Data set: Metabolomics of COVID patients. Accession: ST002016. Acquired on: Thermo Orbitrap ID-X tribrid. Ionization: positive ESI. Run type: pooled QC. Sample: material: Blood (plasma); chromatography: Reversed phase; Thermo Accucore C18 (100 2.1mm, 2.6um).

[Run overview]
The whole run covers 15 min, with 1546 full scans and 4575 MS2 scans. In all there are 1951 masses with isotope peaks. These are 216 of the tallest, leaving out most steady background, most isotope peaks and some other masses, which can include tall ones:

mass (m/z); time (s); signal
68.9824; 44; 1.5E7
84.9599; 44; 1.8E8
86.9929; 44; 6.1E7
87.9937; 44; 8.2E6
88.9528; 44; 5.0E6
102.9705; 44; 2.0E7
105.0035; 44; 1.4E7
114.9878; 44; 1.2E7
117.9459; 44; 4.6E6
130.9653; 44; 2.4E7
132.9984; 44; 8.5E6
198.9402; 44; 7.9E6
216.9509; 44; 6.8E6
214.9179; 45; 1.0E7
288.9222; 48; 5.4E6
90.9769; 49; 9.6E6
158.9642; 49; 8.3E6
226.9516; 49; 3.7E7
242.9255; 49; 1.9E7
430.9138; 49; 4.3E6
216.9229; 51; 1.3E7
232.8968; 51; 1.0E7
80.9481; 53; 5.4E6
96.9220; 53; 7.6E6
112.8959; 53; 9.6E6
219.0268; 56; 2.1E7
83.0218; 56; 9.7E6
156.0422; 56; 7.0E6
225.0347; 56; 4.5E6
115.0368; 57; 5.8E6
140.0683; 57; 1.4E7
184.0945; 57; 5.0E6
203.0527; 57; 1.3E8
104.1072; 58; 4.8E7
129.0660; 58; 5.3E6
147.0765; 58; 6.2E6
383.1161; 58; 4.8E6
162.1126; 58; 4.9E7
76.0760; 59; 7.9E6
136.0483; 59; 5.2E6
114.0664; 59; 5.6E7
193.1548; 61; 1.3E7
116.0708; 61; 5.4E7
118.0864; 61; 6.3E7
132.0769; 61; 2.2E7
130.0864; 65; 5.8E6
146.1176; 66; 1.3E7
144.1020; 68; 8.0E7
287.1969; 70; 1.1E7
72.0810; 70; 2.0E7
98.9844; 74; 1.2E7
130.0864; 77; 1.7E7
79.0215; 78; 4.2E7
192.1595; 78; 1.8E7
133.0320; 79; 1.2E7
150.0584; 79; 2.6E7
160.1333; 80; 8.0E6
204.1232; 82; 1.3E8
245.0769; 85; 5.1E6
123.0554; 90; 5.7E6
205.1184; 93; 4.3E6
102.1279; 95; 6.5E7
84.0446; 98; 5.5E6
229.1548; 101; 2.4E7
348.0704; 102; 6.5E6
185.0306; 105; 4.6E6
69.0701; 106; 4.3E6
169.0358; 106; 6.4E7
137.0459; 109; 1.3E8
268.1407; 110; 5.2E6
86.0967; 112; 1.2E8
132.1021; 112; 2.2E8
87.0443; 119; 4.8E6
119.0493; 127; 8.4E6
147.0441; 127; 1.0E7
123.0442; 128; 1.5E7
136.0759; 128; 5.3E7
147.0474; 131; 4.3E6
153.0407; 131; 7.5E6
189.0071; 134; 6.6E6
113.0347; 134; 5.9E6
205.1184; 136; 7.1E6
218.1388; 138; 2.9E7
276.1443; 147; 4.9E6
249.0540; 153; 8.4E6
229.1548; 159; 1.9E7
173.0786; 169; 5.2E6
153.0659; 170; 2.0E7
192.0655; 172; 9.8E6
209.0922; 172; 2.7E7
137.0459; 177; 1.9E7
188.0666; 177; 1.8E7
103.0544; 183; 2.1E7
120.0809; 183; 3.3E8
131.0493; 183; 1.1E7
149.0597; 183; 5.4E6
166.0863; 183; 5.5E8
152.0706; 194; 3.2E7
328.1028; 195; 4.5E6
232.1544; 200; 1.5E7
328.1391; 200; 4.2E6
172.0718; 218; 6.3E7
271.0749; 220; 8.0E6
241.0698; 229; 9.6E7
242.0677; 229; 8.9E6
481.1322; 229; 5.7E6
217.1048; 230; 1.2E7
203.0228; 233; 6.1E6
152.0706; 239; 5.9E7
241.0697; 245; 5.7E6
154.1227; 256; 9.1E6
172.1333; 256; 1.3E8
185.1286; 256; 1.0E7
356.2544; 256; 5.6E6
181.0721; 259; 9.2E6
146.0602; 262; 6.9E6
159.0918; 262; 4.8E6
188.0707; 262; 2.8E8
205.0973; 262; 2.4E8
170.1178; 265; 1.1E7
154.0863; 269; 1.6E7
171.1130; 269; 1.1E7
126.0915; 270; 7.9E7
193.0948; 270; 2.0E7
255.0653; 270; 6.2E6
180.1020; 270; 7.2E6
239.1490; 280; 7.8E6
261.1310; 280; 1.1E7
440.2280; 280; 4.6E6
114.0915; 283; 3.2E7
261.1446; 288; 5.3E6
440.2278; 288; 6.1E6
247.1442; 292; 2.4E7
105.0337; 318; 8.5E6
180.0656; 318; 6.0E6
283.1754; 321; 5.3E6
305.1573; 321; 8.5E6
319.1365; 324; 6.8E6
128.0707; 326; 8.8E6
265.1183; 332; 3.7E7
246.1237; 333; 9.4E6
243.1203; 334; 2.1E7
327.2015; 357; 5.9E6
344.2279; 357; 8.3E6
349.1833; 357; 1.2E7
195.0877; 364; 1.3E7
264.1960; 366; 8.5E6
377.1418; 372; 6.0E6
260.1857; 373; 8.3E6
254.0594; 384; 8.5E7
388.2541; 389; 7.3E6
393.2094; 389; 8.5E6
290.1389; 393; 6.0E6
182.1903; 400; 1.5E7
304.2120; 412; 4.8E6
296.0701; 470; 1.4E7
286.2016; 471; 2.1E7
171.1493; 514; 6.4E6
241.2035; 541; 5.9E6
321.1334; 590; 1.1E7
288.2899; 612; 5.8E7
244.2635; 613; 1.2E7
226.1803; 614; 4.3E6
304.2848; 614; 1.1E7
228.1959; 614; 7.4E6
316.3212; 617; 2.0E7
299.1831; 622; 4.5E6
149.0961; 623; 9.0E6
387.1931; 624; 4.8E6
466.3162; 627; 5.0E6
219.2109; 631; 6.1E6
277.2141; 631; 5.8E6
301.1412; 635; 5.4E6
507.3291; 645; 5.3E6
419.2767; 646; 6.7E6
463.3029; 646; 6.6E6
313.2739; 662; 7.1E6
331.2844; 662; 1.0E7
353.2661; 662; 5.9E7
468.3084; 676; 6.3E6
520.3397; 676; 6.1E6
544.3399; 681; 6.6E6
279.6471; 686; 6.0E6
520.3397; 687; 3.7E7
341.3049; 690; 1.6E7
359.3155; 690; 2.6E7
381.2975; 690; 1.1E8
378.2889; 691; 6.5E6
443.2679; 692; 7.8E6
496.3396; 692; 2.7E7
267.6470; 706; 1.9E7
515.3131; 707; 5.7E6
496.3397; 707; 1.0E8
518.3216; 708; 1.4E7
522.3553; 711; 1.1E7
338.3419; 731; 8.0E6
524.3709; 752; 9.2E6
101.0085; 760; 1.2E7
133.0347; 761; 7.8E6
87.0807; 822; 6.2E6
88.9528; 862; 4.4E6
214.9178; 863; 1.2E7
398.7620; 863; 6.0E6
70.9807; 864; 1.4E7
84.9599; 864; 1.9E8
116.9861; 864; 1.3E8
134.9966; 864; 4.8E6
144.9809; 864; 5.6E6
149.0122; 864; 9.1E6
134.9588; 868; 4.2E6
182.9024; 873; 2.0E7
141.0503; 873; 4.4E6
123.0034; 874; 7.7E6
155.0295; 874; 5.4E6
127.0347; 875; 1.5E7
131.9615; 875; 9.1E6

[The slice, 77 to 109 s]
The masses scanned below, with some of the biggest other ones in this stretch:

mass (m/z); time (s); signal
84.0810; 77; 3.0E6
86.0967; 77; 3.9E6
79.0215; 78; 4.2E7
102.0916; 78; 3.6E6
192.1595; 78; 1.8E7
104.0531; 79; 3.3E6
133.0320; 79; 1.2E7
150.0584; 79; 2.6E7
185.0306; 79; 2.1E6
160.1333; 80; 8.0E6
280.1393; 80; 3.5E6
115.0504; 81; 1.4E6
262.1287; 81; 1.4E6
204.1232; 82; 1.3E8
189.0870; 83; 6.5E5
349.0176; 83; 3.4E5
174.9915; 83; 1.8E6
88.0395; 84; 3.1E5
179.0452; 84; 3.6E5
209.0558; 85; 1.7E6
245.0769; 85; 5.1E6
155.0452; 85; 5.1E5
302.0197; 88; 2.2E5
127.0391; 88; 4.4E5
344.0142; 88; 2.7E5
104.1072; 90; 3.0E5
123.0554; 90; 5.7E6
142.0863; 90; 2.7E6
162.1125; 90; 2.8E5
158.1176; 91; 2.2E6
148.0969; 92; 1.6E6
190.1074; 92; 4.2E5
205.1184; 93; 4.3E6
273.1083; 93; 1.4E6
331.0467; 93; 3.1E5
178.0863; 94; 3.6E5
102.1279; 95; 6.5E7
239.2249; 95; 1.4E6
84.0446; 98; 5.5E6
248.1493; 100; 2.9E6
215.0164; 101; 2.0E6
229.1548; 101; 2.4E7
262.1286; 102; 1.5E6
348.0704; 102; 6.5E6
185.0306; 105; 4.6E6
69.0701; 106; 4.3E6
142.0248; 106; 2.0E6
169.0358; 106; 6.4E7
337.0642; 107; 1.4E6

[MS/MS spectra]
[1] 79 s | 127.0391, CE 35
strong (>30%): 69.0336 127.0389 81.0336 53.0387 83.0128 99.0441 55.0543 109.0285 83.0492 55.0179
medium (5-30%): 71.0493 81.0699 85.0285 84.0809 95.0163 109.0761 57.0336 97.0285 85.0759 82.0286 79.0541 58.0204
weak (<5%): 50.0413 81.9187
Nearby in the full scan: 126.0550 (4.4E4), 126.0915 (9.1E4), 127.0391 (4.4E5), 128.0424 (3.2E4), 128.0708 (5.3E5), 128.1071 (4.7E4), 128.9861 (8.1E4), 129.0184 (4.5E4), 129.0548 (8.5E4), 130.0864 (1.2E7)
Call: Mass differences fit H2O to 109.0285, CO to 99.0441, CH2O2 to 81.0336, C2H2O3 to 53.0387. Low-mass fragments fit 99.0441 C5H7O2+, 83.0128 C4H3O2+, 81.0336 C5H5O+, 69.0336 C4H5O+, 53.0387 C4H5+.

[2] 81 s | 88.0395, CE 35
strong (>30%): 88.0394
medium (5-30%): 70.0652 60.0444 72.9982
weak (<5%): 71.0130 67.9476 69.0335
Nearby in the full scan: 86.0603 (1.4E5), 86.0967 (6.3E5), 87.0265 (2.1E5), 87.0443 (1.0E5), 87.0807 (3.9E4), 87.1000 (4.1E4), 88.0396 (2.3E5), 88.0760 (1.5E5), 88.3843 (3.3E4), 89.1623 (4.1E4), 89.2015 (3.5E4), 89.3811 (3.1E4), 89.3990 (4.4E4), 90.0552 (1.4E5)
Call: Mass differences fit NH3 to 71.0130, CO to 60.0444. Ion C3H6NO2+, likely [M+H]+ of C3H5NO2; structure open.

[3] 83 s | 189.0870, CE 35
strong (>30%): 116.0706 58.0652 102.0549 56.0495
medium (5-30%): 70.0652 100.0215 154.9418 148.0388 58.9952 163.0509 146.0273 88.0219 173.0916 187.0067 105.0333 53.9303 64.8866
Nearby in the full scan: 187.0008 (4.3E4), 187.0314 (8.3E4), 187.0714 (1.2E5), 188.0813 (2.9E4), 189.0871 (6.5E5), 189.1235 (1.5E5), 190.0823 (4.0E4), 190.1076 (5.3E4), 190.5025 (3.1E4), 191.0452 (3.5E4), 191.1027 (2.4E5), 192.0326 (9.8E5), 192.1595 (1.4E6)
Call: Composition C7H13N2O4+; not identified further. (p = 0.98) Class: Carboxylic acids and derivatives.

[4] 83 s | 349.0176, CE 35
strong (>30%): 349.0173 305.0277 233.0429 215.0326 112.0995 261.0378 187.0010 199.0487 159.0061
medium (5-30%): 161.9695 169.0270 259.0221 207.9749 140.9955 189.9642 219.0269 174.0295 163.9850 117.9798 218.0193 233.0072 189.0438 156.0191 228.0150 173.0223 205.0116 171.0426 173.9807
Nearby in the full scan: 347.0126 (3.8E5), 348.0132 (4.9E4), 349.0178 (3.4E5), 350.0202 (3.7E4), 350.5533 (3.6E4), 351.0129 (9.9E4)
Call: Mass differences fit CO2 to 305.0277.

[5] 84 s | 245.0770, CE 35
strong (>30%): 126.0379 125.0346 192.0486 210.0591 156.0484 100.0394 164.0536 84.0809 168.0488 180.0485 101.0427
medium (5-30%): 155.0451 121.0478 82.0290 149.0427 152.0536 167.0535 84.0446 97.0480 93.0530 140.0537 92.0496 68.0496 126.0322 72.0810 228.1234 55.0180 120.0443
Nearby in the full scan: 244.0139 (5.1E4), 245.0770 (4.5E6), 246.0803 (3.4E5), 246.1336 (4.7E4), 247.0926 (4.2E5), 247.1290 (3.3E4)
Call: Peaks explained: 125.0346 C5H5N2O2+, 100.0394 C4H6NO2+, 84.0809 C5H10N+. Composition C9H13N2O6+; not identified further.

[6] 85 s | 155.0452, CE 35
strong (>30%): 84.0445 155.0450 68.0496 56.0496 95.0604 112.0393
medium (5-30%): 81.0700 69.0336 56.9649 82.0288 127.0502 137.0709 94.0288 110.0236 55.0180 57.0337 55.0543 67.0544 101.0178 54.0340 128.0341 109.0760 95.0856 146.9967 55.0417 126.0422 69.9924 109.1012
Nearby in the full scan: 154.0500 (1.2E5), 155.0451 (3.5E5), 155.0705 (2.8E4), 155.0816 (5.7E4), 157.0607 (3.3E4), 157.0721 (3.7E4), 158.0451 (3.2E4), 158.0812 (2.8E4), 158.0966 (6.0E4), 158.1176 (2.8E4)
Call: Appears at about the same time as scan 5, whose fragments include this mass, so it may be a piece broken off in the ion source. Going by this scan only: Mass differences fit CO to 127.0502, HNCO to 112.0393, CH3NO to 110.0236. Fragment formulas: 84.0445 C4H6NO+, 68.0496 C4H6N+, 56.0496 C3H6N+. Ion C6H7N2O3+, likely [M+H]+ of C6H6N2O3; structure open. (p = 0.80).
Structure candidates for C6H6N2O3 [M+H]+, most likely first:
- 2-(2,4-dioxo-1H-pyrimidin-5-yl)acetaldehyde, O=CCc1c[nH]c(=O)[nH]c1=O, p=35%
- 2-(2,4-dioxo-1H-pyrimidin-6-yl)acetaldehyde, O=CCc1cc(=O)[nH]c(=O)[nH]1, p=4%
- not listed, p=61%

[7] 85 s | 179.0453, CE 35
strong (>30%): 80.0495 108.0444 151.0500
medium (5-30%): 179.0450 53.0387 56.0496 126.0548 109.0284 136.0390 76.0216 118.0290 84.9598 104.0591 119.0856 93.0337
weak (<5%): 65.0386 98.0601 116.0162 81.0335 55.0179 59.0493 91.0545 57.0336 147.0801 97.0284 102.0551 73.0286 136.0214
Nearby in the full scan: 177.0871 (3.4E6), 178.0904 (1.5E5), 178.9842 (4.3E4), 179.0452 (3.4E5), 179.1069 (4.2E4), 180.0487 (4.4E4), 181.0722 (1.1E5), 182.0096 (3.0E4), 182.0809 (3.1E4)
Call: Mass differences fit CO to 151.0500. Ion formula probably C8H7N2O3+. (p = 0.78).
Structure candidates for C8H8N2O4 [M+H-H2O]+, most likely first:
- 4-(2,4-dioxo-1H-pyrimidin-5-yl)but-3-enoic acid, O=C(O)CC=Cc1c[nH]c(=O)[nH]c1=O, p=10%
- not listed, p=90%

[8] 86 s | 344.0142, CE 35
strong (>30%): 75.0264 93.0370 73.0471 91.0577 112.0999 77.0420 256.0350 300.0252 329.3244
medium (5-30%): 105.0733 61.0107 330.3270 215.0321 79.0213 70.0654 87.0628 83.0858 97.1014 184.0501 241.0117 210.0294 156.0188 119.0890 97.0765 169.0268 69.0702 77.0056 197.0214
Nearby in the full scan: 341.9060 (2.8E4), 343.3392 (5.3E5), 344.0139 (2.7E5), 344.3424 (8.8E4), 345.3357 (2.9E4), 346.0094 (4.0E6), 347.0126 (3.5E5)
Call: Mass differences fit CO2 to 300.0252. Low-mass fragments fit 97.1014 C7H13+, 97.0765 C5H9N2+, 83.0858 C6H11+, 70.0654 C4H8N+, 69.0702 C5H9+. The spectrum may be mixed.

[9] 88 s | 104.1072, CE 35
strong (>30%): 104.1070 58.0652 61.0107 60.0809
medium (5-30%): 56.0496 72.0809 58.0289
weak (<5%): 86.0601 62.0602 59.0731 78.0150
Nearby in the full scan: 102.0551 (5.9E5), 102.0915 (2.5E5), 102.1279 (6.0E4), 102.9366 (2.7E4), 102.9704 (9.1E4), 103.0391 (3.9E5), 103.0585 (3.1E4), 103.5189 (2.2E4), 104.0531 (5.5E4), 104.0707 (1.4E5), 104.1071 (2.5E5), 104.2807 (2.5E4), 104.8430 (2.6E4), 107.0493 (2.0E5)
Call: Fragments: 72.0809 C4H10N+, 60.0809 C3H10N+, 58.0652 C3H8N+, 56.0496 C3H6N+. Best structure, with high confidence: Choline, C[N+](C)(C)CCO (C5H14NO, [M]+). (p = 0.92). Class: Organonitrogen compounds.
Structure candidates for C5H14NO [M]+, most likely first:
- Choline, C[N+](C)(C)CCO, p=92%
- not listed, p=8%

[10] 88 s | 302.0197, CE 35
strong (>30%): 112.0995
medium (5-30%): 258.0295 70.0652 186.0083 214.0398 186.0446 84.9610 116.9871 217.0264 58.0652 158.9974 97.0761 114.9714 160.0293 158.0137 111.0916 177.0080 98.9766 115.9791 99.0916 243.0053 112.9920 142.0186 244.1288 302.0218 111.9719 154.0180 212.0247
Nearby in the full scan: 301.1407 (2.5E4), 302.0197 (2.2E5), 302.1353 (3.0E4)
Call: Mass differences fit CO2 to 258.0295. Low-mass fragments fit 99.0916 C5H11N2+, 97.0761 C5H9N2+, 70.0652 C4H8N+, 58.0652 C3H8N+.

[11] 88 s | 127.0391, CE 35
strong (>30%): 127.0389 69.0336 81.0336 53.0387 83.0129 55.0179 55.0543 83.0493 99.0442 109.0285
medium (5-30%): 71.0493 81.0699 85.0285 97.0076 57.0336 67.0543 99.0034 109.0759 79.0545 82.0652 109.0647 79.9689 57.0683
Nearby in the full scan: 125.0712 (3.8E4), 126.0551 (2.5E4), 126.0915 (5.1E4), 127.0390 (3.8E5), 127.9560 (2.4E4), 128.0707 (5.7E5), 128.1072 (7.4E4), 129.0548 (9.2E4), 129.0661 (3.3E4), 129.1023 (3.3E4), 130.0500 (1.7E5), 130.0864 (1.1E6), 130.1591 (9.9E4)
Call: Composition C6H7O3+; not identified further. (p = 1.00)

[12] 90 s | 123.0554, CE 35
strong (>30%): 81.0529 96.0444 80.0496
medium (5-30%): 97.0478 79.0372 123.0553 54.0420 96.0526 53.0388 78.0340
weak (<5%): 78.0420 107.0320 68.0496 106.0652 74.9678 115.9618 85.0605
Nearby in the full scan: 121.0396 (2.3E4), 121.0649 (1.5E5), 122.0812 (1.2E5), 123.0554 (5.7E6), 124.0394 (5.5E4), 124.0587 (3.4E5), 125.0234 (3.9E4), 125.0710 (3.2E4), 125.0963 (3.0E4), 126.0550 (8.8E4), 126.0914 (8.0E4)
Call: Mass differences fit HCN to 96.0444, HNCO to 80.0496. Fragments: 96.0444 C5H6NO+, 80.0496 C5H6N+, 53.0388 C4H5+. Composition C6H7N2O+; not identified further. Much of the strong signal is not assigned to this ion.

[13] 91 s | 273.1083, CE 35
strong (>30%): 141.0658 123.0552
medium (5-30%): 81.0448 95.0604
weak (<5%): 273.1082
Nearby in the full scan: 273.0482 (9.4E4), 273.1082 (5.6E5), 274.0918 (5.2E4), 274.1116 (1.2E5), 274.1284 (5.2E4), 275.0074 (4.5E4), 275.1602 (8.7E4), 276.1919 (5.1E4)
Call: Ion C11H17N2O6+, likely [M+H]+ of C11H16N2O6; structure open. (p = 1.00).
Structure candidates for C11H16N2O6 [M+H]+, most likely first:
- O=C(O)CCc1cn(C2OC(CO)C(O)C2O)cn1 (in silico), p=18%
- not listed, p=82%

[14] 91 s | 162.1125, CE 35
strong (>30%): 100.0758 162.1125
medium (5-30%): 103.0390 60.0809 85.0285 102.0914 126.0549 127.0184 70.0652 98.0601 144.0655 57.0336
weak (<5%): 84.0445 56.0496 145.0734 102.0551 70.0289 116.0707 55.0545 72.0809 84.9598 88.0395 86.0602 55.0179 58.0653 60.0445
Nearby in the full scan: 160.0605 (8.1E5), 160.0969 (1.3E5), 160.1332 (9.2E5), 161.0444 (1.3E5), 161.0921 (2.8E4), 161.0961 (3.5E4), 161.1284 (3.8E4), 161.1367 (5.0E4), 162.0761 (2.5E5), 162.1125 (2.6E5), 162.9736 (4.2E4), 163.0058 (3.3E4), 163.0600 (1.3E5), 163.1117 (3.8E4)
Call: Fragment formulas: 103.0390 C4H7O3+, 100.0758 C5H10NO+, 60.0809 C3H10N+. Composition C7H16NO3+; not identified further. (p = 1.00)

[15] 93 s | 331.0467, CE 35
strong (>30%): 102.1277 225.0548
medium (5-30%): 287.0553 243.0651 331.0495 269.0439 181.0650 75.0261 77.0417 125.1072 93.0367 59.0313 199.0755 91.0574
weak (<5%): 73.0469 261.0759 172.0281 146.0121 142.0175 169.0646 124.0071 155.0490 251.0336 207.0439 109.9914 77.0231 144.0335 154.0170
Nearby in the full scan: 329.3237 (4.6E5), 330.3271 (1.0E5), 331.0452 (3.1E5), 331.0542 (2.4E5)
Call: Low-mass fragments fit 125.1072 C7H13N2+, 102.1277 C6H16N+. The spectrum may be mixed.

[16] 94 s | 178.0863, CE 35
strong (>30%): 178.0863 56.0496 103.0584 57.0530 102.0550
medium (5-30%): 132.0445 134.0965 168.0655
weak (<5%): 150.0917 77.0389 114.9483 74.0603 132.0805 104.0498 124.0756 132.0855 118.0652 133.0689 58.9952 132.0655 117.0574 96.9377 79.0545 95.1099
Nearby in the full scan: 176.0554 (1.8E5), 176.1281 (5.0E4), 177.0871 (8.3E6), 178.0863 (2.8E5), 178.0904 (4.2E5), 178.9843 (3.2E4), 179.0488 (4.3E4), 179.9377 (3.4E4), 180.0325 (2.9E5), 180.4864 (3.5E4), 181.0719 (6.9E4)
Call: Ion formula probably C10H12NO2+. (p = 0.67) The spectrum may be mixed.

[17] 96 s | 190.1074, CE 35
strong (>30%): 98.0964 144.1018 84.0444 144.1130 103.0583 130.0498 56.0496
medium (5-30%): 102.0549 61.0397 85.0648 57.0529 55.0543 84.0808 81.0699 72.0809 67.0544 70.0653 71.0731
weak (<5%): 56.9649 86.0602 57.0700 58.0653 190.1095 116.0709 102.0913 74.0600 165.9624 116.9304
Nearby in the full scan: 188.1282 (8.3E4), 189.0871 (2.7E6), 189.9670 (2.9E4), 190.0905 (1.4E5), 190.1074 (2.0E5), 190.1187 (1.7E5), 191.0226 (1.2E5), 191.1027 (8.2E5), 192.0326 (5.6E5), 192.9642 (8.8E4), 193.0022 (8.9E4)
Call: Composition C8H16NO4+; not identified further. (p = 1.00)

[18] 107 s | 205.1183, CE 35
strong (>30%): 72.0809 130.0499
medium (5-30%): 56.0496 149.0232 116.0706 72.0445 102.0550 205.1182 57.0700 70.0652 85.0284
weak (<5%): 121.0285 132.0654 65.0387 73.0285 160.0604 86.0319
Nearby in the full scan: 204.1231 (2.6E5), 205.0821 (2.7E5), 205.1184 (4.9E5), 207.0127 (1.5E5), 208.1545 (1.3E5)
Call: Composition C8H17N2O4+; not identified further. (p = 0.97) Class: Carboxylic acids and derivatives.

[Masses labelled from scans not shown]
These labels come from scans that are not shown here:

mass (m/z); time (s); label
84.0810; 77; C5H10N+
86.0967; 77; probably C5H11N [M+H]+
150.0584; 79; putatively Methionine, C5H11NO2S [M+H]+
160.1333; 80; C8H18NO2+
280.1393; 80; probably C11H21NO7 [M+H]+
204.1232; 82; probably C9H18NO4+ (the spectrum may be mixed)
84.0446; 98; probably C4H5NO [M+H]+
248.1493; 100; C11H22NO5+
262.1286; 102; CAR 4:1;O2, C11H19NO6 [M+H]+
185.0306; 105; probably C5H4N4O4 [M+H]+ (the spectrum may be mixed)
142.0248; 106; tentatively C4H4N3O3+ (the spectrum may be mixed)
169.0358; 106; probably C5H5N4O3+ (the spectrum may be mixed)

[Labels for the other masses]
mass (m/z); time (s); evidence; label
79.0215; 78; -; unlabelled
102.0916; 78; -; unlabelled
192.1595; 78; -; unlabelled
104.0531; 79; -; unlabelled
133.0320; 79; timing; probably [M+H-NH3]+ of the molecule that gives 150.0584 (putatively Methionine)
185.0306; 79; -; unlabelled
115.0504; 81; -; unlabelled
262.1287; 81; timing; probably [M+H-H2O]+ of the molecule that gives 280.1393 (C11H21NO7)
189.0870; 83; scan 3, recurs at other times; C7H13N2O4+ (perhaps background, or a peak's tail)
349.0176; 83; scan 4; unlabelled
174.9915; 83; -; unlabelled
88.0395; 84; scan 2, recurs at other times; probably C3H5NO2 [M+H]+ (perhaps background, or a peak's tail)
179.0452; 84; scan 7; tentatively C8H7N2O3+
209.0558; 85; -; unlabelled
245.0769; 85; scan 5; probably C9H13N2O6+
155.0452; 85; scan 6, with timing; C6H7N2O3+, probably an in-source fragment of the molecule that gives 245.0769 (C9H13N2O6+)
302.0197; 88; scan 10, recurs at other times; unlabelled (perhaps background, or a peak's tail)
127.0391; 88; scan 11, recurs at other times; C6H7O3+ (perhaps background, or a peak's tail)
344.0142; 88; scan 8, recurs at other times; unlabelled (perhaps background, or a peak's tail)
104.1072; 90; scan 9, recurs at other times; Choline, C5H14NO [M]+ (perhaps background, or a peak's tail)
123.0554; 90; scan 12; probably C6H7N2O+ (the spectrum may be mixed)
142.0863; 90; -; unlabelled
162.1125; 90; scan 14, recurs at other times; C7H16NO3+ (perhaps background, or a peak's tail)
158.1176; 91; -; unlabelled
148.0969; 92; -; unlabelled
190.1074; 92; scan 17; C8H16NO4+
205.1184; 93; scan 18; C8H17N2O4+
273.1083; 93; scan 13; probably C11H16N2O6 [M+H]+
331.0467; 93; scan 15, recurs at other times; unlabelled (perhaps background, or a peak's tail)
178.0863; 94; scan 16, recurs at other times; tentatively C10H12NO2+ (the spectrum may be mixed) (perhaps background, or a peak's tail)
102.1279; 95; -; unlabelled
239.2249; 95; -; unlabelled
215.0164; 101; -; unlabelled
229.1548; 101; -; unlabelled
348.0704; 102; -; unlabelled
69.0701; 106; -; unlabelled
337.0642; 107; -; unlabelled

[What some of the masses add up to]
- At 79 s, 2 masses probably come from one molecule, putatively Methionine (C5H11NO2S): 150.0584 [M+H]+ and 133.0320 [M+H-NH3]+.
- At 80 s, 2 masses probably come from one molecule, C11H21NO7: 280.1393 [M+H]+ and 262.1287 [M+H-H2O]+.